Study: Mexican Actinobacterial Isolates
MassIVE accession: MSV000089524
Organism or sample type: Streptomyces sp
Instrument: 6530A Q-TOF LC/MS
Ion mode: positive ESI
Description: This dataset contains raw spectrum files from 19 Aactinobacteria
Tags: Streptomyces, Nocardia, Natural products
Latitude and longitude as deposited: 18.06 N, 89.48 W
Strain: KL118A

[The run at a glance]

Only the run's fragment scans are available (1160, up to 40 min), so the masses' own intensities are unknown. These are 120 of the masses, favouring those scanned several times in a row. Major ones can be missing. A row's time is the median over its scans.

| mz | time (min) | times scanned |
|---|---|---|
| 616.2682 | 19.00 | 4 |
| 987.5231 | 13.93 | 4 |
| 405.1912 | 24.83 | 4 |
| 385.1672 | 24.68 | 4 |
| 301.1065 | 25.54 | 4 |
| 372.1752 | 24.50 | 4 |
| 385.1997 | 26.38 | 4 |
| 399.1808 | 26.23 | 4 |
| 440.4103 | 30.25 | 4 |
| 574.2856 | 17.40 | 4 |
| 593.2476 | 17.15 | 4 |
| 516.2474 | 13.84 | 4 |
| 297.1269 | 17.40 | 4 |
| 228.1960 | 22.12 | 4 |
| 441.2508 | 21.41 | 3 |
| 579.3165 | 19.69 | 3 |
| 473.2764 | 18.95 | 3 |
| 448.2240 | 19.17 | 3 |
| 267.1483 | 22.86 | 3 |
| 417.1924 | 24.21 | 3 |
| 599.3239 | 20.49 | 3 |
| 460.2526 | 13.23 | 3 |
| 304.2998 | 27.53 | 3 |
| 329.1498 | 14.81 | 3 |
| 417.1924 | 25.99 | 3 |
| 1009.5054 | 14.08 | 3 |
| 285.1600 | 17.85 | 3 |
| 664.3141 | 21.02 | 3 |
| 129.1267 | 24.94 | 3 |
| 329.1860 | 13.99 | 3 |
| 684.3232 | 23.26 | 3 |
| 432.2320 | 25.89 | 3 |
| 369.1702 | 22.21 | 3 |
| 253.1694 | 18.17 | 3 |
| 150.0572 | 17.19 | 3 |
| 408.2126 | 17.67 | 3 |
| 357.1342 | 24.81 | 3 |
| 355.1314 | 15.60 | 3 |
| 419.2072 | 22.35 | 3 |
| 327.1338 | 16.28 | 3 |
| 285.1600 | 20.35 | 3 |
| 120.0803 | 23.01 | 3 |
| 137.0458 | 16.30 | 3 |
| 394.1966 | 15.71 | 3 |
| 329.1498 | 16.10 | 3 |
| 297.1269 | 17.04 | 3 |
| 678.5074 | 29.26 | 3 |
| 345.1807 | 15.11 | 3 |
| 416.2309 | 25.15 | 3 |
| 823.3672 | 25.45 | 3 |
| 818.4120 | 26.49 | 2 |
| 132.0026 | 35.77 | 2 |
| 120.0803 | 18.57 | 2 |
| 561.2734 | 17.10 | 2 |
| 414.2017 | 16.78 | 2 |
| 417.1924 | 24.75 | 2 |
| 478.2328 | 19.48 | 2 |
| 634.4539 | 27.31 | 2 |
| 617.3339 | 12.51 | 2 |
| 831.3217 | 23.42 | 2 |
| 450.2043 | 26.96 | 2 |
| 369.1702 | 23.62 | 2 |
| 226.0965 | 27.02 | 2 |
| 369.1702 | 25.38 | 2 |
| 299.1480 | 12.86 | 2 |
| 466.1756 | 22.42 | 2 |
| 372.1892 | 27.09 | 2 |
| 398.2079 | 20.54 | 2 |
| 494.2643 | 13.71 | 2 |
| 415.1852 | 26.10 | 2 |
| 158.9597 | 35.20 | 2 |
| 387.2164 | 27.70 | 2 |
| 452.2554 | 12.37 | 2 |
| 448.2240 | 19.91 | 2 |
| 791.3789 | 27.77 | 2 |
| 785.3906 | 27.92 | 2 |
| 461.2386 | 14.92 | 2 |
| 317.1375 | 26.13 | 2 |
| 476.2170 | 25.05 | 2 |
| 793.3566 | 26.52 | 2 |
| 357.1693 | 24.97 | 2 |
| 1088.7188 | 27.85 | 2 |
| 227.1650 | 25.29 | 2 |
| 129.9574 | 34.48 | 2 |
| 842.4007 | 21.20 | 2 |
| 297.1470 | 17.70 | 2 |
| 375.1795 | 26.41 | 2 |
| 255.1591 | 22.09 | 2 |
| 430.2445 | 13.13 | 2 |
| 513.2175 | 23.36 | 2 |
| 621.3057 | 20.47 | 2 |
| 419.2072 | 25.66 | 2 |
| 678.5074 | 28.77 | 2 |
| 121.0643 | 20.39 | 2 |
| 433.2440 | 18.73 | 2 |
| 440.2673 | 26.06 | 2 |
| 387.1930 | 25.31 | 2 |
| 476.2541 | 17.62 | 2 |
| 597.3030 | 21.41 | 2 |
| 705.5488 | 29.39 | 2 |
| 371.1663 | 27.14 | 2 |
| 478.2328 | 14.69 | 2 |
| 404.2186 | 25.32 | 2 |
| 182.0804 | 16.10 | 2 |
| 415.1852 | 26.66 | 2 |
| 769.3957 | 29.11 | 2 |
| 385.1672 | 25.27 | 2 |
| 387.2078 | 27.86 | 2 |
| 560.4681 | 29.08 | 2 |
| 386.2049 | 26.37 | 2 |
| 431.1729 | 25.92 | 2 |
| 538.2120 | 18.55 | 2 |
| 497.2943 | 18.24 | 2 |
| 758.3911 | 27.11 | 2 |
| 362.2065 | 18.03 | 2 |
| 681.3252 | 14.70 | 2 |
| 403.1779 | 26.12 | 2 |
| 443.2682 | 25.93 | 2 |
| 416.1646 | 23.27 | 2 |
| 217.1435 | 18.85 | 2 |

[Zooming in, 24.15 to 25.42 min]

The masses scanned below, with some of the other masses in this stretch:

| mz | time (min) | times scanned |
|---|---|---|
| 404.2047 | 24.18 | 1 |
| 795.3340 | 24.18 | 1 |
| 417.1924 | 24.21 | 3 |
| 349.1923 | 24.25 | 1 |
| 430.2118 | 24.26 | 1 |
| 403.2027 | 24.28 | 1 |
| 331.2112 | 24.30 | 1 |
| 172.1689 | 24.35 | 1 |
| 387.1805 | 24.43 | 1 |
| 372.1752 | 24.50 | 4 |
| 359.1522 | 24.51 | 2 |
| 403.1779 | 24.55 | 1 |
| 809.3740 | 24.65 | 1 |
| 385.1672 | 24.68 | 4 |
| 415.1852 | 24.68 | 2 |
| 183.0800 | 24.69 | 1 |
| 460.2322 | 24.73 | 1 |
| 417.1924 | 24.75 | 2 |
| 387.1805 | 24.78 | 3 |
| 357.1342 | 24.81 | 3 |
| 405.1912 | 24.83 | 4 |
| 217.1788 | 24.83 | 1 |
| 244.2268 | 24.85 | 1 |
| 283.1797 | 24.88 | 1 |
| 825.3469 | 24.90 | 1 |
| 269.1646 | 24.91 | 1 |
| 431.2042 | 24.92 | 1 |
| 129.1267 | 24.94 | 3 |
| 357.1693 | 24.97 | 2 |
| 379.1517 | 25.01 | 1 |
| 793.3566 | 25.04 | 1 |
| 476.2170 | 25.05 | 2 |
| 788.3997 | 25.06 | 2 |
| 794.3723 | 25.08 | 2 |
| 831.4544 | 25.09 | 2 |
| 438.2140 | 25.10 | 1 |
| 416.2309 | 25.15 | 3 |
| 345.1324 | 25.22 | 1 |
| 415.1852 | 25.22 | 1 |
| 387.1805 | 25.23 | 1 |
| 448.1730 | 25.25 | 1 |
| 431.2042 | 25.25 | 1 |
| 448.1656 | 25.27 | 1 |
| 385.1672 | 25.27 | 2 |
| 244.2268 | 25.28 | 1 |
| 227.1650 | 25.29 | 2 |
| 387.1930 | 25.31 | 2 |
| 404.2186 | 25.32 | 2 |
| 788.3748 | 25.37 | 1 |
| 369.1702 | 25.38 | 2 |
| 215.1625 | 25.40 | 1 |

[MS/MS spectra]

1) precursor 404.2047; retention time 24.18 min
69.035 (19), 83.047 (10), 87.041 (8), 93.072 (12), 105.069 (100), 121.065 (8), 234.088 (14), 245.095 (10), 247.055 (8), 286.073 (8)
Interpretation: Ion C22H30NO6+, likely [M+NH4]+ of C22H26O6; structure open. A better scan would help confirm this.
Chance of each structure for C22H26O6 [M+NH4]+:
- Cc1ccc(C2OC3COC(c4ccc(C)cc4)OC3C(C(O)CO)O2)cc1 0.28
- Cc1ccc(C2OCC(C3OC(c4ccc(C)cc4)OC3C(O)CO)O2)cc1 0.09
- Cc1ccc(C2OCC(C(O)C(O)C3COC(c4ccc(C)cc4)O3)O2)cc1 0.08
- Cc1ccc(COC2OC3COC(c4ccc(C)cc4)OC3C(O)C2O)cc1 0.06
- CC1(c2ccccc2)OC2COC(C)(c3ccccc3)OC2C(C(O)CO)O1 0.04
- none of these 0.45
Assigned peaks:
- 121.065 C8H9O+
- 105.069 C8H9+
- 83.047 C5H7O+
- 69.035 C4H5O+

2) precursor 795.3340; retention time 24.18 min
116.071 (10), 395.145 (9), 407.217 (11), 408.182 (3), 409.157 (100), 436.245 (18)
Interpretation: Comes out with scan 1, and the two masses fit one molecule, C22H26O6, as [M+NH4]+ there and [2M+Na]+ here. The ion is then C44H52NaO12+.

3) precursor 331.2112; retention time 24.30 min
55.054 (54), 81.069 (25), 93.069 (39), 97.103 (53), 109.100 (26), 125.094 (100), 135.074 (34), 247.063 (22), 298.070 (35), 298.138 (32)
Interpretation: Ion formula probably C17H31O6+. Another ion of the same compound would help confirm this. Much of the strong signal is not assigned to this ion.

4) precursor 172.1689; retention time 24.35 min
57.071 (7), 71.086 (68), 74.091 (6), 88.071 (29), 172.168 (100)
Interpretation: Ion formula C10H22NO+; adduct and structure open.
Assigned peaks:
- 172.168 C10H22NO+ (precursor)
- 71.086 C5H11+
- 57.071 C4H9+

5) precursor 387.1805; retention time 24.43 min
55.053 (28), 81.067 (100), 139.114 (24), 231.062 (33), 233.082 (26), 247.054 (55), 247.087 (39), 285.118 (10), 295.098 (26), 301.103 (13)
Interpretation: Ion formula probably C22H27O6+. A better scan would help confirm this. Much of the strong signal is not assigned to this ion.

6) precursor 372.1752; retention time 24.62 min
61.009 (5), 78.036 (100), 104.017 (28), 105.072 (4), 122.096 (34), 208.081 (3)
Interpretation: Candidate ion formulas, none certain: C20H26N3O2S+, score 0.39. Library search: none.

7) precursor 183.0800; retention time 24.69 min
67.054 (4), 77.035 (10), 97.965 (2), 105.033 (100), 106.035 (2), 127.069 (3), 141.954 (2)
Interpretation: Likely Benzophenone, O=C(c1ccccc1)c1ccccc1 (C13H10O, [M+H]+).
Chance of each structure for C13H10O [M+H]+:
- Benzophenone, O=C(c1ccccc1)c1ccccc1 0.86
- none of these 0.14
Assigned peaks:
- 105.033 C7H5O+ benzoyl
- 67.054 C5H7+

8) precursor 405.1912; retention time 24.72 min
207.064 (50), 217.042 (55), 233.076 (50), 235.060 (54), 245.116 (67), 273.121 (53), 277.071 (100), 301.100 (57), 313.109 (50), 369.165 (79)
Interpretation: Ion formula probably C22H29O7+. Another ion of the same compound would help confirm this. Much of the strong signal is not assigned to this ion.

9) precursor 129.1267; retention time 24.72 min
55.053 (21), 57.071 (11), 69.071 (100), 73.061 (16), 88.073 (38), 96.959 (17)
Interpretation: Ion C8H17O+, likely [M+H]+ of C8H16O; structure open. A better scan would help confirm this.
Assigned peaks:
- 69.071 C5H9+ loss of C3H8O
- 57.071 C4H9+ loss of C4H8O
- 55.053 C4H7+ loss of C4H10O

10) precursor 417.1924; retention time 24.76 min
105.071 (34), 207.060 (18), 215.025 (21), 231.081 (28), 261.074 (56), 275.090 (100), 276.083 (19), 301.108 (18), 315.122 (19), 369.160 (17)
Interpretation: Candidate ion formulas, none certain: C24H25N4O3+, score 0.11. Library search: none.

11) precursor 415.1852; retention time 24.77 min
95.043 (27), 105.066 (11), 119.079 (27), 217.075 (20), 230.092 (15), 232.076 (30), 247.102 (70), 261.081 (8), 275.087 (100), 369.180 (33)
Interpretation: Precursor loses CH2O2 to 369.180. Small ions: 119.079 C4H11N2O2+. No confident formula. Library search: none.

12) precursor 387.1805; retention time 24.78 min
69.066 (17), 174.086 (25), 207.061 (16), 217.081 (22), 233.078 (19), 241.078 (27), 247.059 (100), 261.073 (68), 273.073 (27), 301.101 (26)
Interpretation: Ion formula C22H27O6+; adduct and structure open.
Assigned peaks:
- 273.073 C15H13O5+
- 261.073 C14H13O5+
- 247.059 C13H11O5+
- 233.078 C13H13O4+

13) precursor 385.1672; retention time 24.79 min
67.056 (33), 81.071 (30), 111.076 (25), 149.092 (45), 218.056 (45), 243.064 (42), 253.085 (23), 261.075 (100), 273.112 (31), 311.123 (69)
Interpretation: Small ions: 81.071 C6H9+, 67.056 C5H7+. No confident formula. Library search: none.

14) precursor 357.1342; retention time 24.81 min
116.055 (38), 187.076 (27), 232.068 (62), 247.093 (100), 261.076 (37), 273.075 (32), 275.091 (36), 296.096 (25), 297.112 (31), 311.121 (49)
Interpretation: Precursor loses C2H4O2 to 297.112. No confident formula. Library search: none.

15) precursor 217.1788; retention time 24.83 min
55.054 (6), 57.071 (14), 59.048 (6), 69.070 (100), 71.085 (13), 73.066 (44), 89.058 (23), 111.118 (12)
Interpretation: Ion C12H25O3+, likely [M+H]+ of C12H24O3; structure open.
Chance of each structure for C12H24O3 [M+H]+:
- CC(C)C(=O)OCC(C)(C)C(O)C(C)C 0.28
- (1-hydroxy-2,2,4-trimethylpentan-3-yl) 2-methylpropanoate, CC(C)C(=O)OC(C(C)C)C(C)(C)CO 0.07
- 3-hydroxy-2,4,4-trimethylpentyl 2-methylpropanoate, CC(C)C(=O)OCC(C)C(O)C(C)(C)C 0.03
- CC(C)C(=O)OC(C(C)CO)C(C)(C)C 0.03
- none of these 0.59
Assigned peaks:
- 111.118 C8H15+
- 73.066 C4H9O+
- 71.085 C5H11+
- 69.070 C5H9+
- 59.048 C3H7O+
- 57.071 C4H9+
- 55.054 C4H7+

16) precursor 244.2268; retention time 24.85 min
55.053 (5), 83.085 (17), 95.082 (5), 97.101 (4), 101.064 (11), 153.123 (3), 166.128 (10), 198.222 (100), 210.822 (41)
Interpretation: Ion C14H30NO2+, likely [M+H]+ of C14H29NO2; structure open.
Assigned peaks:
- 198.222 C13H28N+ loss of CH2O2
- 97.101 C7H13+
- 83.085 C6H11+
- 55.053 C4H7+

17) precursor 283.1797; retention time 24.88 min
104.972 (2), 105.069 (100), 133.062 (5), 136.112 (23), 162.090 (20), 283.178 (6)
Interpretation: Candidate ion formulas, none certain: C18H23N2O+, score 0.82. If right, neutral C18H22N2O, [M+H]+. Assuming C18H23N2O+: assigned ions: 162.090 C10H12NO+, 136.112 C9H14N+, 105.069 C8H9+. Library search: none.

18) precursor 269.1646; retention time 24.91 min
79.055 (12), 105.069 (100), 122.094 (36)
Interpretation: [M+H]+ of C17H20N2O; a weak lead is 1,3-Diphenethylurea, O=C(NCCc1ccccc1)NCCc1ccccc1 or something close to it. Likely class: Benzene and substituted derivatives.
Chance of each structure for C17H20N2O [M+H]+:
- 1,3-Diphenethylurea, O=C(NCCc1ccccc1)NCCc1ccccc1 0.27
- none of these 0.73
Assigned peaks:
- 122.094 C8H12N+
- 105.069 C8H9+
- 79.055 C6H7+

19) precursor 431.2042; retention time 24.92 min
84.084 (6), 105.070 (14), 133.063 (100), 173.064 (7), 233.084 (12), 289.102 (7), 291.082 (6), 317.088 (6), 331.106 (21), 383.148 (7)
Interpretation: Ion formula probably C24H31O7+. A better scan would help confirm this.
Assigned peaks:
- 383.148 C22H23O6+
- 133.063 C9H9O+
- 105.070 C8H9+

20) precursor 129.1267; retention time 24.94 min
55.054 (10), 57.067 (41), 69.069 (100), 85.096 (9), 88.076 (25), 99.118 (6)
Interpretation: Ion formula C8H17O+; adduct and structure open.
Assigned peaks:
- 99.118 C7H15+ loss of CH2O
- 69.069 C5H9+ loss of C3H8O
- 55.054 C4H7+ loss of C4H10O

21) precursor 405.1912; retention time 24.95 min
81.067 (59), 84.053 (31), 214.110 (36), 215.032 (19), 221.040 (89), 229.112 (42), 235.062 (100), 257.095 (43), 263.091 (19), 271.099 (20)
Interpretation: Ion formula probably C22H29O7+.
Chance of each structure for C22H28O7 [M+H]+:
- CC(=O)OCC(C)c1c(O)c(O)c2c(c1O)C(=O)C(O)=C1C(C)(C)CCCC12C 0.20
- none of these 0.80
Assigned peaks:
- 271.099 C16H15O4+
- 263.091 C14H15O5+
- 257.095 C19H13O+
- 235.062 C12H11O5+
- 215.032 C12H7O4+

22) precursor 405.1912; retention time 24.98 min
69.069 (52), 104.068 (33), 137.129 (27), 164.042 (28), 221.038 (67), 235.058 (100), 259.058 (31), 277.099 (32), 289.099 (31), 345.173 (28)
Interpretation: Ion formula probably C22H29O7+. A better scan would help confirm this.

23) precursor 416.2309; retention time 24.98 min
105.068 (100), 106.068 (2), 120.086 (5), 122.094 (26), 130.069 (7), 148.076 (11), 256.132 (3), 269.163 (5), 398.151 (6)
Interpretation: Ion formula probably C26H30N3O2+. A better scan would help confirm this.
Chance of each structure for C26H29N3O2 [M+H]+:
- Molleurea A, O=C(NCCc1ccccc1)NCCc1ccccc1C(=O)NCCc1ccccc1 0.27
- none of these 0.73
Assigned peaks:
- 269.163 C17H21N2O+
- 148.076 C9H10NO+
- 122.094 C3H12N3O2+
- 105.068 C8H9+

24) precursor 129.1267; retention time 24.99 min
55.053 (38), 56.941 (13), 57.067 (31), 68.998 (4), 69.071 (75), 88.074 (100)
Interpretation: Ion formula C8H17O+; adduct and structure open. A better scan would help confirm this. Much of the strong signal is not assigned to this ion.

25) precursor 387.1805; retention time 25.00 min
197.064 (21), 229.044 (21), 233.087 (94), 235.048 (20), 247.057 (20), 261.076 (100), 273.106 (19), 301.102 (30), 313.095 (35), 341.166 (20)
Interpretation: Ion formula probably C22H27O6+. Another ion of the same compound would help confirm this. Much of the strong signal is not assigned to this ion.

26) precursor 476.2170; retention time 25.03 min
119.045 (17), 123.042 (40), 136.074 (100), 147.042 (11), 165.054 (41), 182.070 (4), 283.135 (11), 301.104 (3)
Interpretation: [M+H]+ of C27H29N3O5; a weak lead is Phe-Phe-Tyr, NC(Cc1ccccc1)C(=O)NC(Cc1ccccc1)C(=O)NC(Cc1ccc(O)cc1)C(=O)O or something close to it.
Chance of each structure for C27H29N3O5 [M+H]+:
- Phe-Phe-Tyr, NC(Cc1ccccc1)C(=O)NC(Cc1ccccc1)C(=O)NC(Cc1ccc(O)cc1)C(=O)O 0.37
- Tyr-Phe-Phe, NC(Cc1ccc(O)cc1)C(=O)NC(Cc1ccccc1)C(=O)NC(Cc1ccccc1)C(=O)O 0.13
- none of these 0.50
Assigned peaks:
- 165.054 C9H9O3+
- 136.074 C8H10NO+
- 123.042 C2H7N2O4+
- 119.045 C3H7N2O3+

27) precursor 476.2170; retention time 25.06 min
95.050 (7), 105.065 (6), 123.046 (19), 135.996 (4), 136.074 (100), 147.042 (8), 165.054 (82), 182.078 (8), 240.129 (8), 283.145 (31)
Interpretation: [M+H]+ of C27H29N3O5; a weak lead is Phe-Phe-Tyr, NC(Cc1ccccc1)C(=O)NC(Cc1ccccc1)C(=O)NC(Cc1ccc(O)cc1)C(=O)O or something close to it.
Chance of each structure for C27H29N3O5 [M+H]+:
- Phe-Phe-Tyr, NC(Cc1ccccc1)C(=O)NC(Cc1ccccc1)C(=O)NC(Cc1ccc(O)cc1)C(=O)O 0.37
- Tyr-Phe-Phe, NC(Cc1ccc(O)cc1)C(=O)NC(Cc1ccccc1)C(=O)NC(Cc1ccccc1)C(=O)O 0.13
- none of these 0.50
Assigned peaks:
- 182.078 C4H12N3O5+
- 165.054 C9H9O3+
- 136.074 C8H10NO+
- 105.065 C3H9N2O2+
- 95.050 C6H7O+

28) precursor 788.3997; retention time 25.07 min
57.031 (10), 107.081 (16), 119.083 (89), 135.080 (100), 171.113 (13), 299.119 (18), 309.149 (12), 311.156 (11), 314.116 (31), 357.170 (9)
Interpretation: Ion formula probably C46H54N5O7+. Likely class: Benzene and substituted derivatives.
Chance of each structure for C46H53N5O7 [M+H]+:
- CN(CCNCC(O)c1ccc(O)c2[nH]c(=O)ccc12)C(=O)CCOCCc1ccc(CN2CC3CC(OC(=O)Nc4ccccc4-c4ccccc4)CC3C2)cc1 0.38
- CN(CCNCC(O)c1ccc(O)c2[nH]c(=O)ccc12)C(=O)CCOCCc1cccc(CN2CC3CC(OC(=O)Nc4ccccc4-c4ccccc4)CC3C2)c1 0.06
- none of these 0.56
Assigned peaks:
- 309.149 C20H21O3+
- 299.119 C20H15N2O+
- 171.113 C8H15N2O2+
- 135.080 C9H11O+
- 119.083 C4H11N2O2+
- 107.081 C3H11N2O2+

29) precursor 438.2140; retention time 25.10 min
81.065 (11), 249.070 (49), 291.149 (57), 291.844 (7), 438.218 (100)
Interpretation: Ion formula probably C26H29N3NaO2+. Another ion of the same compound would help confirm this.

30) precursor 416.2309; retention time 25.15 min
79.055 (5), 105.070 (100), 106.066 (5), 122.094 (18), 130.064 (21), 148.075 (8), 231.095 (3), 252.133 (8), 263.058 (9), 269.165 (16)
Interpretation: Ion C26H30N3O2+, likely [M+H]+ of C26H29N3O2; structure open. A better scan would help confirm this.
Chance of each structure for C26H29N3O2 [M+H]+:
- Molleurea A, O=C(NCCc1ccccc1)NCCc1ccccc1C(=O)NCCc1ccccc1 0.27
- none of these 0.73
Assigned peaks:
- 269.165 C17H21N2O+
- 148.075 C9H10NO+
- 130.064 C9H8N+
- 122.094 C3H12N3O2+
- 106.066 C7H8N+
- 105.070 C8H9+
- 79.055 C6H7+

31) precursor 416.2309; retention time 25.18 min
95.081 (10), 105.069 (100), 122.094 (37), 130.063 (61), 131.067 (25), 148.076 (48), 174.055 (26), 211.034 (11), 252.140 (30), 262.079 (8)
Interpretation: Ion C26H30N3O2+, likely [M+H]+ of C26H29N3O2; structure open.
Chance of each structure for C26H29N3O2 [M+H]+:
- Molleurea A, O=C(NCCc1ccccc1)NCCc1ccccc1C(=O)NCCc1ccccc1 0.44
- none of these 0.56
Assigned peaks:
- 252.140 C17H18NO+
- 174.055 C10H8NO2+
- 148.076 C9H10NO+
- 130.063 C9H8N+
- 122.094 C3H12N3O2+
- 105.069 C8H9+

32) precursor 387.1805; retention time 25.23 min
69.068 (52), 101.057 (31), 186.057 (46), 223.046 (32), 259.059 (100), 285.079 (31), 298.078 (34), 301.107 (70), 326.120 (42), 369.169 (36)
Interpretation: Ion formula probably C22H27O6+. This spectrum alone may not be enough to confirm it. Much of the strong signal is not assigned to this ion.

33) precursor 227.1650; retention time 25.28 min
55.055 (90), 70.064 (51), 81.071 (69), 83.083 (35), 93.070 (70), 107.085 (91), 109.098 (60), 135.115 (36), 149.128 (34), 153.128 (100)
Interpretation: Small ions: 93.070 C7H9+, 81.071 C6H9+, 55.055 C4H7+. No confident formula. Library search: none.

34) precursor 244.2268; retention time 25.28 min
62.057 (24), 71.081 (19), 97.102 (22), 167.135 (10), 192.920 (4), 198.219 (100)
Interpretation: Ion formula probably C14H30NO2+.

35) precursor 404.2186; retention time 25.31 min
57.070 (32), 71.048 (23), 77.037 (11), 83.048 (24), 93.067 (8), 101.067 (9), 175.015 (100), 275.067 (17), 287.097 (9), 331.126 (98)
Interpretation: Ion formula probably C21H30N3O5+. A better scan would help confirm this.
Assigned peaks:
- 331.126 C17H19N2O5+ loss of C4H11N
- 275.067 C13H11N2O5+
- 93.067 C2H9N2O2+
- 83.048 C5H7O+
- 71.048 C4H7O+
- 57.070 C4H9+

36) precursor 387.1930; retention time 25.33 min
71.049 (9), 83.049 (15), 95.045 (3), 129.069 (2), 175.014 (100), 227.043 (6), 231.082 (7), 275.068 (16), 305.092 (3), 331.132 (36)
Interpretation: Ion formula probably C21H27N2O5+.
Assigned peaks:
- 275.068 C13H11N2O5+
- 227.043 C12H7N2O3+
- 83.049 C5H7O+
- 71.049 C4H7O+

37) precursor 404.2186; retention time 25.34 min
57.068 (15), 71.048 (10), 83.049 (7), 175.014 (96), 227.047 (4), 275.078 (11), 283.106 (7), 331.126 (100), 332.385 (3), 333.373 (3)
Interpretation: Ion formula probably C21H30N3O5+. A better scan would help confirm this.
Assigned peaks:
- 331.126 C17H19N2O5+ loss of C4H11N
- 83.049 C5H7O+
- 57.068 C4H9+

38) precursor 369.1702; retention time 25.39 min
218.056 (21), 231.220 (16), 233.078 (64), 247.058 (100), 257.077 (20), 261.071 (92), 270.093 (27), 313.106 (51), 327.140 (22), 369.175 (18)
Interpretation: Ion formula probably C22H25O5+. Much of the strong signal is not assigned to this ion.

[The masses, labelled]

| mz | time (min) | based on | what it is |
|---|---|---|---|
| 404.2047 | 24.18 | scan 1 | probably C22H26O6 [M+NH4]+ |
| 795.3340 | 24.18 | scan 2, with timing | probably [2M+Na]+ of the molecule that gives 404.2047 (C22H26O6) |
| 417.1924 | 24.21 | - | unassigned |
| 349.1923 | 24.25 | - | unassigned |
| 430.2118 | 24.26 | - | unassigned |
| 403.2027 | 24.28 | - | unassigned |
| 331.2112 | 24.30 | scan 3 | tentatively C17H31O6+ (the spectrum may be mixed) |
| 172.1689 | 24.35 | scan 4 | C10H22NO+ |
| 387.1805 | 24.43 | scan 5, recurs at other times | tentatively C22H27O6+ (the spectrum may be mixed) (perhaps background, or a peak's tail) |
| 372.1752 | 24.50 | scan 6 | unassigned |
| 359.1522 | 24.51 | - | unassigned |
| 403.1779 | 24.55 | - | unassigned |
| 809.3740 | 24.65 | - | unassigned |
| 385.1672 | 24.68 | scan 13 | unassigned |
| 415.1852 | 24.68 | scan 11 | unassigned |
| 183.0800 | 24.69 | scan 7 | likely Benzophenone, C13H10O [M+H]+, usually a lab contaminant |
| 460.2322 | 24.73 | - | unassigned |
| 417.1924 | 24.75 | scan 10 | unassigned |
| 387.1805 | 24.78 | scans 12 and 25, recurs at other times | C22H27O6+ (perhaps background, or a peak's tail) |
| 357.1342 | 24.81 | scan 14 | unassigned |
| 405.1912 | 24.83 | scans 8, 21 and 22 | tentatively C22H29O7+ (the spectrum may be mixed) |
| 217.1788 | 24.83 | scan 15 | probably C12H24O3 [M+H]+ |
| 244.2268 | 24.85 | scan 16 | probably C14H29NO2 [M+H]+ |
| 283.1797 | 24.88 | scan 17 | unassigned |
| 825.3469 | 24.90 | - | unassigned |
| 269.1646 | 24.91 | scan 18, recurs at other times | tentatively 1,3-Diphenethylurea or an isomer, C17H20N2O [M+H]+ (perhaps background, or a peak's tail) |
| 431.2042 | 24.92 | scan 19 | tentatively C24H31O7+ |
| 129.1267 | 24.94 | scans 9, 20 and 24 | probably C8H16O [M+H]+ |
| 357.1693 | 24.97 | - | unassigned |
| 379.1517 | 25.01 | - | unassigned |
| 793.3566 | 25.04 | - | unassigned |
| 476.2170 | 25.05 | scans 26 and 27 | tentatively Phe-Phe-Tyr or an isomer, C27H29N3O5 [M+H]+ |
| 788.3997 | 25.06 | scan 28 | tentatively C46H54N5O7+ |
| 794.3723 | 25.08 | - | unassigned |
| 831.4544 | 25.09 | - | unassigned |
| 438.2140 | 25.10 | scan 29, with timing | probably [M+Na]+ of the molecule that gives 416.2309 (C26H29N3O2) |
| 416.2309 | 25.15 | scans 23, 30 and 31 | probably C26H29N3O2 [M+H]+ |
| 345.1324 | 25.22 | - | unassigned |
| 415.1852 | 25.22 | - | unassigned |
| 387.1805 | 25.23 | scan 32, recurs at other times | tentatively C22H27O6+ (the spectrum may be mixed) (perhaps background, or a peak's tail) |
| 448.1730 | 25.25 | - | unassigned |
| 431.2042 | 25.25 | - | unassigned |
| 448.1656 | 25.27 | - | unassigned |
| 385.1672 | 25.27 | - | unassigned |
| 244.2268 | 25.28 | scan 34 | tentatively C14H30NO2+ |
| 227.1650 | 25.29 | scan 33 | unassigned |
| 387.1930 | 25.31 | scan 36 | tentatively C21H27N2O5+ |
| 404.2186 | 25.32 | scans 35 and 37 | tentatively C21H30N3O5+ |
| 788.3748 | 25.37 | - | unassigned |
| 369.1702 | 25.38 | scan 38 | tentatively C22H25O5+ (the spectrum may be mixed) |
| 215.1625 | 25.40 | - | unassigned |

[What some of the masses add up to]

- At 24.18 min, 2 masses probably come from one molecule, C22H26O6: 404.2047 [M+NH4]+ and 795.3340 [2M+Na]+.
- At 25.15 min, 2 masses probably come from one molecule, C26H29N3O2: 416.2309 [M+H]+ and 438.2140 [M+Na]+.